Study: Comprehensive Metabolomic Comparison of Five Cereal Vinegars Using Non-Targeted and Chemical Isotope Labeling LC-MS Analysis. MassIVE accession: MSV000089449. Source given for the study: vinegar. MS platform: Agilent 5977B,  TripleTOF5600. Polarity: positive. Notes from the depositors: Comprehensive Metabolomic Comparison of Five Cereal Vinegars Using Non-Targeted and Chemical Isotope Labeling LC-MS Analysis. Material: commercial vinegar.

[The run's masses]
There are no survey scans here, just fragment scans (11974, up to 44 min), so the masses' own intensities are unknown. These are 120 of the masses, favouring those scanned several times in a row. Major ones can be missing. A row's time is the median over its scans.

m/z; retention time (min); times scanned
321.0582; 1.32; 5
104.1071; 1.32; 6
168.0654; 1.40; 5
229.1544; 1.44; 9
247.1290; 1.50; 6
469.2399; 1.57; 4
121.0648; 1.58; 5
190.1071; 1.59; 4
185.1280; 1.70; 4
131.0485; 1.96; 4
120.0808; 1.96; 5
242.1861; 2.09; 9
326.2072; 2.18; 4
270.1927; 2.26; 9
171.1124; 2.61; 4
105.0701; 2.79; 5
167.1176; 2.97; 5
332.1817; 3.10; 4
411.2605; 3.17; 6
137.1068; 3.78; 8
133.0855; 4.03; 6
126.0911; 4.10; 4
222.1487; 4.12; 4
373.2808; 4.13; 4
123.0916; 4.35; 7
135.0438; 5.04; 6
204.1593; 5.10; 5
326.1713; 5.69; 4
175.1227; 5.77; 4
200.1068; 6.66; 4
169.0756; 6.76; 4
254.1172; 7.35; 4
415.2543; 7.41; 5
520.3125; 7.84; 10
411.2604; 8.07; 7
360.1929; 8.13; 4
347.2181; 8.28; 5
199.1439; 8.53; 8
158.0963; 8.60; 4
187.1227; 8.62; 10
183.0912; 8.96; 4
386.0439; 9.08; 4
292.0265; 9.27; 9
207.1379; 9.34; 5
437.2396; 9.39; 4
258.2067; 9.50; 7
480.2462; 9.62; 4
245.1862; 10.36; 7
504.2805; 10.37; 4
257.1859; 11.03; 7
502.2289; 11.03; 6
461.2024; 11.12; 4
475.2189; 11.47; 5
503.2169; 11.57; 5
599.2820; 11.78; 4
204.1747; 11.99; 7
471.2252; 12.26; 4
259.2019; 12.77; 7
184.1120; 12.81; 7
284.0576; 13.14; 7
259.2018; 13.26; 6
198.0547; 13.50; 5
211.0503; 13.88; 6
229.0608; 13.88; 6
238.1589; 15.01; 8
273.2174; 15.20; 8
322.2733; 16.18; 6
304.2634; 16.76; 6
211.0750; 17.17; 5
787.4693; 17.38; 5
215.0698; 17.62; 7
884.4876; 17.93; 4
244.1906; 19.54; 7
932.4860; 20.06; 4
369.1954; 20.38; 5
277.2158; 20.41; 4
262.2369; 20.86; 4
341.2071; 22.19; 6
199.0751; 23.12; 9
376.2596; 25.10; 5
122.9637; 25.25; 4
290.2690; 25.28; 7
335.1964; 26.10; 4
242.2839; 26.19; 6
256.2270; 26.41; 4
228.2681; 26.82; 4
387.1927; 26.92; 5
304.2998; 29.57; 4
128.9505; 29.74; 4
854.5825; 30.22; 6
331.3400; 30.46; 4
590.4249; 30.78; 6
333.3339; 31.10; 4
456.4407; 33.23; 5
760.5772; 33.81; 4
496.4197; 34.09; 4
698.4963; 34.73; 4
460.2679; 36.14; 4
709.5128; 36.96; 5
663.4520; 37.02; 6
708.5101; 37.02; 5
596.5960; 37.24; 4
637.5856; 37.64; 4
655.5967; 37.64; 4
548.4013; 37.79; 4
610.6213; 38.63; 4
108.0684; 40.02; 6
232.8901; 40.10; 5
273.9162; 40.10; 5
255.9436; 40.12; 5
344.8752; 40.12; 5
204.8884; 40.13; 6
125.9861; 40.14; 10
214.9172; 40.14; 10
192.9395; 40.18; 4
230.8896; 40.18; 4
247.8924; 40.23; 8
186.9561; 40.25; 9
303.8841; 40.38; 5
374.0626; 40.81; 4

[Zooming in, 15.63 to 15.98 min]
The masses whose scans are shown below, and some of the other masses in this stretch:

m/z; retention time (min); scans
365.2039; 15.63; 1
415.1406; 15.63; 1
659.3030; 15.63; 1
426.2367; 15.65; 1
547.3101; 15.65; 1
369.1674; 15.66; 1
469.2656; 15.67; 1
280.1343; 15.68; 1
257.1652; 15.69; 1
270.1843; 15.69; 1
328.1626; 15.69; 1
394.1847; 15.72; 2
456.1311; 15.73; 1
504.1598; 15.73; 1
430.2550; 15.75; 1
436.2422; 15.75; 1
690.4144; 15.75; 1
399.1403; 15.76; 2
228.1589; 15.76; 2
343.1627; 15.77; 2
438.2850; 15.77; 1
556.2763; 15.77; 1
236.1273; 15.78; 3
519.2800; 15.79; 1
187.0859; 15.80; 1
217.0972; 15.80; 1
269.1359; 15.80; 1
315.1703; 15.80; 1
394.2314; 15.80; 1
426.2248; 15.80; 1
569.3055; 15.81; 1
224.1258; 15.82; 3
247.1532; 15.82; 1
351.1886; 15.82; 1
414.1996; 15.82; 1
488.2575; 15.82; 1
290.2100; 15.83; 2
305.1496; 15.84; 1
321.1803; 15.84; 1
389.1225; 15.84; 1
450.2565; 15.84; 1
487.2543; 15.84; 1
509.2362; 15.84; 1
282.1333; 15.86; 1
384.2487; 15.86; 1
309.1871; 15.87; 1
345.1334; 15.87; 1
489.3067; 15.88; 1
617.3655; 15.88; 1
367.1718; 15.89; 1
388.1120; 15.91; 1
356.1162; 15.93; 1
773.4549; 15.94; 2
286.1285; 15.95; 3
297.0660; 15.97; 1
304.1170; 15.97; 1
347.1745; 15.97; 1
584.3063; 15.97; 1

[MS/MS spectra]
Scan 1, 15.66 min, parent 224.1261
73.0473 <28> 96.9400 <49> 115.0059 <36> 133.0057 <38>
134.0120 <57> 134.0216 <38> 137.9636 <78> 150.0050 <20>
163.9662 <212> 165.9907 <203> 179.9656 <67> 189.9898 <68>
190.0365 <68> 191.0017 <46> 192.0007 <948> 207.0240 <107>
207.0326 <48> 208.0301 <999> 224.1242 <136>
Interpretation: Ion formula C10H19NNaO3+; adduct and structure open. Another ion of the same compound would help confirm this. Some main peaks are unassigned, so the spectrum may be mixed.

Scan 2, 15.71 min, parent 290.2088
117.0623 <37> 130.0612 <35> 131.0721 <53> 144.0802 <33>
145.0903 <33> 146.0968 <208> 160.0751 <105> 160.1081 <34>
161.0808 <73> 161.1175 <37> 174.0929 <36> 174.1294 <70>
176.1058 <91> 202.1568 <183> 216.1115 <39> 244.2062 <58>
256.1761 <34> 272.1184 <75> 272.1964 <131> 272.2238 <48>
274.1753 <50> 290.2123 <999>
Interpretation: Candidate ion formulas, none certain: C13H28N3O4+, score 0.34. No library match.

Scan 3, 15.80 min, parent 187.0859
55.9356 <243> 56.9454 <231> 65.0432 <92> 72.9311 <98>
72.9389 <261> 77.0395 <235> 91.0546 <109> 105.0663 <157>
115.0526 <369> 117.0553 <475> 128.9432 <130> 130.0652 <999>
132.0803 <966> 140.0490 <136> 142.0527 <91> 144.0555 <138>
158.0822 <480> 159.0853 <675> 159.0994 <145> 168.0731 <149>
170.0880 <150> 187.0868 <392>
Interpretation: Best ion formula, uncertain: C11H11N2O+. This spectrum alone may not be enough to confirm it. Some main peaks are unassigned, so the spectrum may be mixed.

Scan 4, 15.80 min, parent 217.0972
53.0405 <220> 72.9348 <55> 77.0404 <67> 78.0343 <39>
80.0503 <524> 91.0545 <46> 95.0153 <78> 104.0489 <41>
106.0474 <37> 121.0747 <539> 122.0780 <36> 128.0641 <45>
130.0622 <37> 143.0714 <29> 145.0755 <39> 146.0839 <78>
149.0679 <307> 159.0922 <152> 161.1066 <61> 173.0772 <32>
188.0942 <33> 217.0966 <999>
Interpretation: Best ion formula, uncertain: C12H13N2O2+. This spectrum alone may not be enough to confirm it.

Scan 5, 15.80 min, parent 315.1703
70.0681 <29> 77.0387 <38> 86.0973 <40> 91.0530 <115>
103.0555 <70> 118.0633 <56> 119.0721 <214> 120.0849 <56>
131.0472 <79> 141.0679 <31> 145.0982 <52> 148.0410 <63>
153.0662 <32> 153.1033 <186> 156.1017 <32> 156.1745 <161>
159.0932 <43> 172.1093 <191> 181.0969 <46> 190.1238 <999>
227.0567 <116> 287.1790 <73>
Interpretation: Fragment formulas: 190.1238 C12H16NO+, 181.0969 C9H13N2O2+, 153.1033 C8H13N2O+, 145.0982 C6H13N2O2+, 103.0555 C8H7+. C18H23N2O3+; most likely C18H22N2O3 as [M+H]+. No structure assigned. (p = 0.78)

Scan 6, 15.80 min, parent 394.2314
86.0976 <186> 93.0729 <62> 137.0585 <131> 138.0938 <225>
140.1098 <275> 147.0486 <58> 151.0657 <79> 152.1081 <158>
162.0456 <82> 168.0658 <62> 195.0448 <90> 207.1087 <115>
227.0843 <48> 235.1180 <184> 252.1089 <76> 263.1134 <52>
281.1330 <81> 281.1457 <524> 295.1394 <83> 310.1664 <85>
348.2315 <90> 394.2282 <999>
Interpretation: By mass alone: 152.1081 C9H14NO+, 86.0976 C5H12N+. Possible markers: 86.0976 (leucine or isoleucine immonium). Formula: undetermined. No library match.

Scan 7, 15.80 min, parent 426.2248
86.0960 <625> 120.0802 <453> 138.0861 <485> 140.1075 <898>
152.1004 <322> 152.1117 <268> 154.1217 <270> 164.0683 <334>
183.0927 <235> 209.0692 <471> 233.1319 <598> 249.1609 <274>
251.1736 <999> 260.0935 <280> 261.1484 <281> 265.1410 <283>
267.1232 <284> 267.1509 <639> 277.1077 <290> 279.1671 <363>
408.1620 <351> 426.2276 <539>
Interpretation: By mass alone: 86.0960 C5H12N+. Possible markers: 86.0960 (leucine or isoleucine immonium). Formula: undetermined. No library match.

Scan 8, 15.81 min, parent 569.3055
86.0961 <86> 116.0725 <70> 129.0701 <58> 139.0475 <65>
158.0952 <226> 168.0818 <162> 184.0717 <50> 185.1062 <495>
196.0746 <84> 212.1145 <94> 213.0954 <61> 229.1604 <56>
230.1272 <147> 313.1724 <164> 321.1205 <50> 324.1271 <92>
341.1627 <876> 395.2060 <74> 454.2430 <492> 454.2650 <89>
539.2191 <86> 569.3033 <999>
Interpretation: By mass alone: 129.0701 C10H9+, 86.0961 C5H12N+. Formula: undetermined. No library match.

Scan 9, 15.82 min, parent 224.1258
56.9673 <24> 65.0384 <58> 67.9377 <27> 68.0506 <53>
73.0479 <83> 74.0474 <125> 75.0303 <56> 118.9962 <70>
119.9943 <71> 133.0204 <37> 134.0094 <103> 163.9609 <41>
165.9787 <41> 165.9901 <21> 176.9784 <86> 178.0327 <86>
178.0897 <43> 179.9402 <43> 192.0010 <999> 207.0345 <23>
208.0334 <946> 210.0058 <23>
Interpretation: By mass alone: 68.0506 C4H6N+. Formula: undetermined. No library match.

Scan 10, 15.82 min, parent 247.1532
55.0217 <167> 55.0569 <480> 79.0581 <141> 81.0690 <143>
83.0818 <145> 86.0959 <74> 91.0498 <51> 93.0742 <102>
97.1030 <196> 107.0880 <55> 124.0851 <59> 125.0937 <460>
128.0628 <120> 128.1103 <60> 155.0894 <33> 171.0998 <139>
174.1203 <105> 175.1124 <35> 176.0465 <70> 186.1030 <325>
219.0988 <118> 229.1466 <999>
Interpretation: Best ion formula, uncertain: C12H23O5+. Some main peaks are unassigned, so the spectrum may be mixed.

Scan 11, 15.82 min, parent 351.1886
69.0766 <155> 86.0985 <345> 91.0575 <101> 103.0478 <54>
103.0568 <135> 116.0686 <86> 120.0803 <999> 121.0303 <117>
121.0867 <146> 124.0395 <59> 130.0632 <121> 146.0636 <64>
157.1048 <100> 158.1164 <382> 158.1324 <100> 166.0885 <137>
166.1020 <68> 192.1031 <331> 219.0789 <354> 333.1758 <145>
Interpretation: Best ion formula, uncertain: C18H27N2O5+. Another ion of the same compound would help confirm this.

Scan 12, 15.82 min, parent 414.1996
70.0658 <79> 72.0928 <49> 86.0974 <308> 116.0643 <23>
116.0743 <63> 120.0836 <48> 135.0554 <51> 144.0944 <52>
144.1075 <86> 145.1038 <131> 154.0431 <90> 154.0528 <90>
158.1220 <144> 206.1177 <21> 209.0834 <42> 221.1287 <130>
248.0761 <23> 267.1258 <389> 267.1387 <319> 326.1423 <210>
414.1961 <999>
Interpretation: By mass alone: 86.0974 C5H12N+, 70.0658 C4H8N+. Possible markers: 86.0974 (leucine or isoleucine immonium), 70.0658 (proline immonium). Formula: undetermined. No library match.

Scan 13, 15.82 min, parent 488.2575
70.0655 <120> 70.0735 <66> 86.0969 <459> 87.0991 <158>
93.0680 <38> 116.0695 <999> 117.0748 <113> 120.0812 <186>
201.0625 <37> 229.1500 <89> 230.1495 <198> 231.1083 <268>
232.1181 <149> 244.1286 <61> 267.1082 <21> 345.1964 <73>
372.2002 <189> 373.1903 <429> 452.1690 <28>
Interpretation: By mass alone: 120.0812 C8H10N+, 86.0969 C5H12N+, 70.0655 C4H8N+. Possible markers: 120.0812 (phenylalanine immonium), 86.0969 (leucine or isoleucine immonium). Formula: undetermined. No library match.

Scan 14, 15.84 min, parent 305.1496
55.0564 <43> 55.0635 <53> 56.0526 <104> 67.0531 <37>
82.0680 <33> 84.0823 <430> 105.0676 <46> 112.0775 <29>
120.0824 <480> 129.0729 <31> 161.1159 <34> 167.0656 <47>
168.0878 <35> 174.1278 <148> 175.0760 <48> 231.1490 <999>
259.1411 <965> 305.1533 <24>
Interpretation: Precursor loses C2H2O3 to 231.1490. By mass alone: 174.1278 C12H16N+. Formula: undetermined. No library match.

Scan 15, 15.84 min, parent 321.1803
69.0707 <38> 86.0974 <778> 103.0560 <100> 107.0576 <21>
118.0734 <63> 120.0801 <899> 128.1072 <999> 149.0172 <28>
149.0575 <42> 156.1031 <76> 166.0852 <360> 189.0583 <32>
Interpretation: Peaks explained: 156.1031 C8H14NO2+, 128.1072 C7H14NO+, 120.0801 C8H10N+, 86.0974 C5H12N+. C17H25N2O4+; most likely C17H24N2O4 as [M+H]+. No structure assigned. (p = 0.99).
Candidates for C17H24N2O4 [M+H]+, with the chance of each: 20% CC(=O)NC(CC(C)C)C(=O)NC(Cc1ccccc1)C(=O)O | 16% CCC(C)C(NC(C)=O)C(=O)NC(Cc1ccccc1)C(=O)O (in silico) | 64% not listed

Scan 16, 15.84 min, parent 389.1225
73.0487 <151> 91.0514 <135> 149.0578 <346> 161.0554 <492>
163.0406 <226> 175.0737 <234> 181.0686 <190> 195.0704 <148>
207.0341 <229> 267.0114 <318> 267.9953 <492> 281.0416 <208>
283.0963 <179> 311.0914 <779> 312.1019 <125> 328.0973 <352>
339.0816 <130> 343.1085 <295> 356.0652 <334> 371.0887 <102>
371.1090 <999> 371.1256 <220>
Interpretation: Assigned product ions: 311.0914 C18H15O5+, 283.0963 C17H15O4+. Best ion formula, uncertain: C20H21O8+.

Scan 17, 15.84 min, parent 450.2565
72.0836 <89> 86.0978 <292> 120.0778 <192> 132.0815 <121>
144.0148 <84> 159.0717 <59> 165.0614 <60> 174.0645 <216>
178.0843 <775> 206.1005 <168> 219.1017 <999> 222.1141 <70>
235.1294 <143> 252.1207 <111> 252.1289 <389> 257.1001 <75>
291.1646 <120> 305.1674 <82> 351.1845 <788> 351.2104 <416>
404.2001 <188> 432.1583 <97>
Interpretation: By mass alone: 132.0815 C9H10N+. Formula: undetermined. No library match.

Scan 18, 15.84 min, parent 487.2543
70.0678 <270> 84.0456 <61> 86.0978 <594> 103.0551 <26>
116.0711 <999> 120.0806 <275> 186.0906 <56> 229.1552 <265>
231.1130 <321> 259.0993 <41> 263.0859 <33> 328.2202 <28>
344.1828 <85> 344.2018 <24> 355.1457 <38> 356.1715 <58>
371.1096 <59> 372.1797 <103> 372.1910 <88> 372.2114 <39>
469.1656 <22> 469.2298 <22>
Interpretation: Fragments: 372.1910 C20H26N3O4+, 344.1828 C15H26N3O6+, 231.1130 C13H15N2O2+, 229.1552 C11H21N2O3+, 120.0806 C8H10N+, 116.0711 C5H10NO2+. Best ion formula, uncertain: C25H35N4O6+. (p = 0.66).
Candidates for C25H34N4O6 [M+H]+, with the chance of each: 14% CC(C)CC(NC(=O)C(Cc1ccccc1)NC(=O)C1CCC(=O)N1)C(=O)N1CCCC1C(=O)O (in silico) | 86% not listed

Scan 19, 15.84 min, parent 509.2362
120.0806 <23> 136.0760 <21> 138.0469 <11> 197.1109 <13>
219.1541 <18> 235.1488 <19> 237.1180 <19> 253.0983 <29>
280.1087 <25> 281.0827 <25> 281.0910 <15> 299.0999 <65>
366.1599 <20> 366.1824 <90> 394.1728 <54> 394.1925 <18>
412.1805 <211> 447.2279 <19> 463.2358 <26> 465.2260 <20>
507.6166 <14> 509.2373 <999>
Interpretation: Peaks explained: 394.1728 C20H25N3NaO4+, 281.0827 C17H13O4+, 280.1087 C16H14N3O2+. Best ion formula, uncertain: C25H34N4NaO6+. (p = 0.59)

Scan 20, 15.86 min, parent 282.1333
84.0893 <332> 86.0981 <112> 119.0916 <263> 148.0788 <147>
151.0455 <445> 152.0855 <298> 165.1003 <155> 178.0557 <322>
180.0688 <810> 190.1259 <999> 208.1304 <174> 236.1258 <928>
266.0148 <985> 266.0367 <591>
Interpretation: Best ion formula, uncertain: C14H20NO5+. Some main peaks are unassigned, so the spectrum may be mixed.

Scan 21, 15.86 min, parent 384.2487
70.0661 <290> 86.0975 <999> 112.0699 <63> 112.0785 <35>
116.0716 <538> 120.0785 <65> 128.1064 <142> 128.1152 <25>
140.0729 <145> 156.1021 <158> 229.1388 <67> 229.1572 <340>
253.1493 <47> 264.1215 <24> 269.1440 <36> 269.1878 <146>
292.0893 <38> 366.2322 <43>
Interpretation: Assigned product ions: 116.0716 C5H10NO2+, 86.0975 C5H12N+. C19H34N3O5+; most likely C19H33N3O5 as [M+H]+. No structure assigned. (p = 0.97). Likely class: Carboxylic acids and derivatives.
Candidates for C19H33N3O5 [M+H]+, with the chance of each: 6% CCC(C)C(NC(C)=O)C(=O)NC(C(=O)N1CCCC1C(=O)O)C(C)CC (in silico) | 5% CCC(C)C(NC(C)=O)C(=O)NC(CC(C)C)C(=O)N1CCCC1C(=O)O (in silico) | 89% not listed

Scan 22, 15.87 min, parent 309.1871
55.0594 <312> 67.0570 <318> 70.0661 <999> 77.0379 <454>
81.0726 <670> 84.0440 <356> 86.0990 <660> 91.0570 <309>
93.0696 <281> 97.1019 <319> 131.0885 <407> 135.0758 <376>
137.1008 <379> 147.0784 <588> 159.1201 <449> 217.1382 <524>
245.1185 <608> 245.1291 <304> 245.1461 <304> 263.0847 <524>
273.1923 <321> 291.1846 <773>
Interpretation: By mass alone: 97.1019 C7H13+, 93.0696 C7H9+, 84.0440 C4H6NO+, 70.0661 C4H8N+. Possible markers: 84.0440 (glutamate or glutamine fragment), 70.0661 (proline immonium). Formula: undetermined. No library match.

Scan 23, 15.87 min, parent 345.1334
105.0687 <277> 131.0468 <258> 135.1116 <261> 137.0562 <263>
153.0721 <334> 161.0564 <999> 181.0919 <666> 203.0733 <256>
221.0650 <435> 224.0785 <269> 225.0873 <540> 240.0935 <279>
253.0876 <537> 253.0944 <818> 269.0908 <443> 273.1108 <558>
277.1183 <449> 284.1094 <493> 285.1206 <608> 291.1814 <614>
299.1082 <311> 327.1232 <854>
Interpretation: Precursor loses H2O to 327.1232. Formula: undetermined. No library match.

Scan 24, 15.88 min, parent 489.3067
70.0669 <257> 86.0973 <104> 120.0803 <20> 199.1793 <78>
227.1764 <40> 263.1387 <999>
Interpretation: Assigned ions: 263.1387 C14H19N2O3+, 86.0973 C5H12N+. Ion formula C26H41N4O5+; adduct and structure open. (p = 0.99)

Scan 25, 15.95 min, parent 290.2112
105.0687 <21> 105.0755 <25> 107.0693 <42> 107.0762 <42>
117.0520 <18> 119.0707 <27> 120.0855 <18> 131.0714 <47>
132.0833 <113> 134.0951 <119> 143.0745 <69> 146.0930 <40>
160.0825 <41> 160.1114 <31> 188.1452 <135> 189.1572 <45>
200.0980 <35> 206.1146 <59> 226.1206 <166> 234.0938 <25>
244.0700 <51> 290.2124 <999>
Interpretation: C18H28NO2+; most likely C18H27NO2 as [M+H]+. No structure assigned.

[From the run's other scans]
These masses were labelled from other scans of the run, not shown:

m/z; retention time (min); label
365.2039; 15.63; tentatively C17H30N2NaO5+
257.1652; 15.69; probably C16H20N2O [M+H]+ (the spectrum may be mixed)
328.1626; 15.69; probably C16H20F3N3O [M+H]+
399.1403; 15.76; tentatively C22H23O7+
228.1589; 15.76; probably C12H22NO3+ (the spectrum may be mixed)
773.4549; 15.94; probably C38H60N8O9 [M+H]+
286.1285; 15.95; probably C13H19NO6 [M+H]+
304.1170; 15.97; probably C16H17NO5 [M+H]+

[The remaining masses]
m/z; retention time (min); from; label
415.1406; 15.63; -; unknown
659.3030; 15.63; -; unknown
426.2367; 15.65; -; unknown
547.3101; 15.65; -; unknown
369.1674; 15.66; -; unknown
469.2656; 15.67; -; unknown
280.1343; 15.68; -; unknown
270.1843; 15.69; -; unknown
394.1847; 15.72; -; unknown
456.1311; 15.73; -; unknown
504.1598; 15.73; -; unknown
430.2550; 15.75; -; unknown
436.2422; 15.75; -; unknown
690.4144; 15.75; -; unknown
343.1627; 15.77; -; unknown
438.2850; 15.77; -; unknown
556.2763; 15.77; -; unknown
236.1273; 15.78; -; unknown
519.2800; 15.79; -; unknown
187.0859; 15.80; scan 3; tentatively C11H11N2O+ (the spectrum may be mixed)
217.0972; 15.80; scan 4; tentatively C12H13N2O2+
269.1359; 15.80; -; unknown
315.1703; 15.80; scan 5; probably C18H22N2O3 [M+H]+
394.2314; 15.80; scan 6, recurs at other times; unknown (perhaps background, or a peak's tail)
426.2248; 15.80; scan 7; unknown
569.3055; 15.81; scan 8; unknown
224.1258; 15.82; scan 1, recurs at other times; probably C10H19NNaO3+ (the spectrum may be mixed) (perhaps background, or a peak's tail)
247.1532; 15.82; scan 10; tentatively C12H23O5+ (the spectrum may be mixed)
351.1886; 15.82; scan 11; tentatively C18H27N2O5+
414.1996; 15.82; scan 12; unknown
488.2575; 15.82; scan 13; unknown
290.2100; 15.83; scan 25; probably C18H27NO2 [M+H]+
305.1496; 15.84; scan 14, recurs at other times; unknown (perhaps background, or a peak's tail)
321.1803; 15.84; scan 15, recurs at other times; probably C17H24N2O4 [M+H]+ (perhaps background, or a peak's tail)
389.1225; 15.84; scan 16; tentatively C20H21O8+
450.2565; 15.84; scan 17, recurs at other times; unknown (perhaps background, or a peak's tail)
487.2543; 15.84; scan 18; tentatively C25H35N4O6+
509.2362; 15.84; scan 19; tentatively C25H34N4NaO6+
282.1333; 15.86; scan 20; tentatively C14H20NO5+ (the spectrum may be mixed)
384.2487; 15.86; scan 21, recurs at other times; probably C19H33N3O5 [M+H]+ (perhaps background, or a peak's tail)
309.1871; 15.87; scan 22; unknown
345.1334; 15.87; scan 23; unknown
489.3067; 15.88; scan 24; C26H41N4O5+
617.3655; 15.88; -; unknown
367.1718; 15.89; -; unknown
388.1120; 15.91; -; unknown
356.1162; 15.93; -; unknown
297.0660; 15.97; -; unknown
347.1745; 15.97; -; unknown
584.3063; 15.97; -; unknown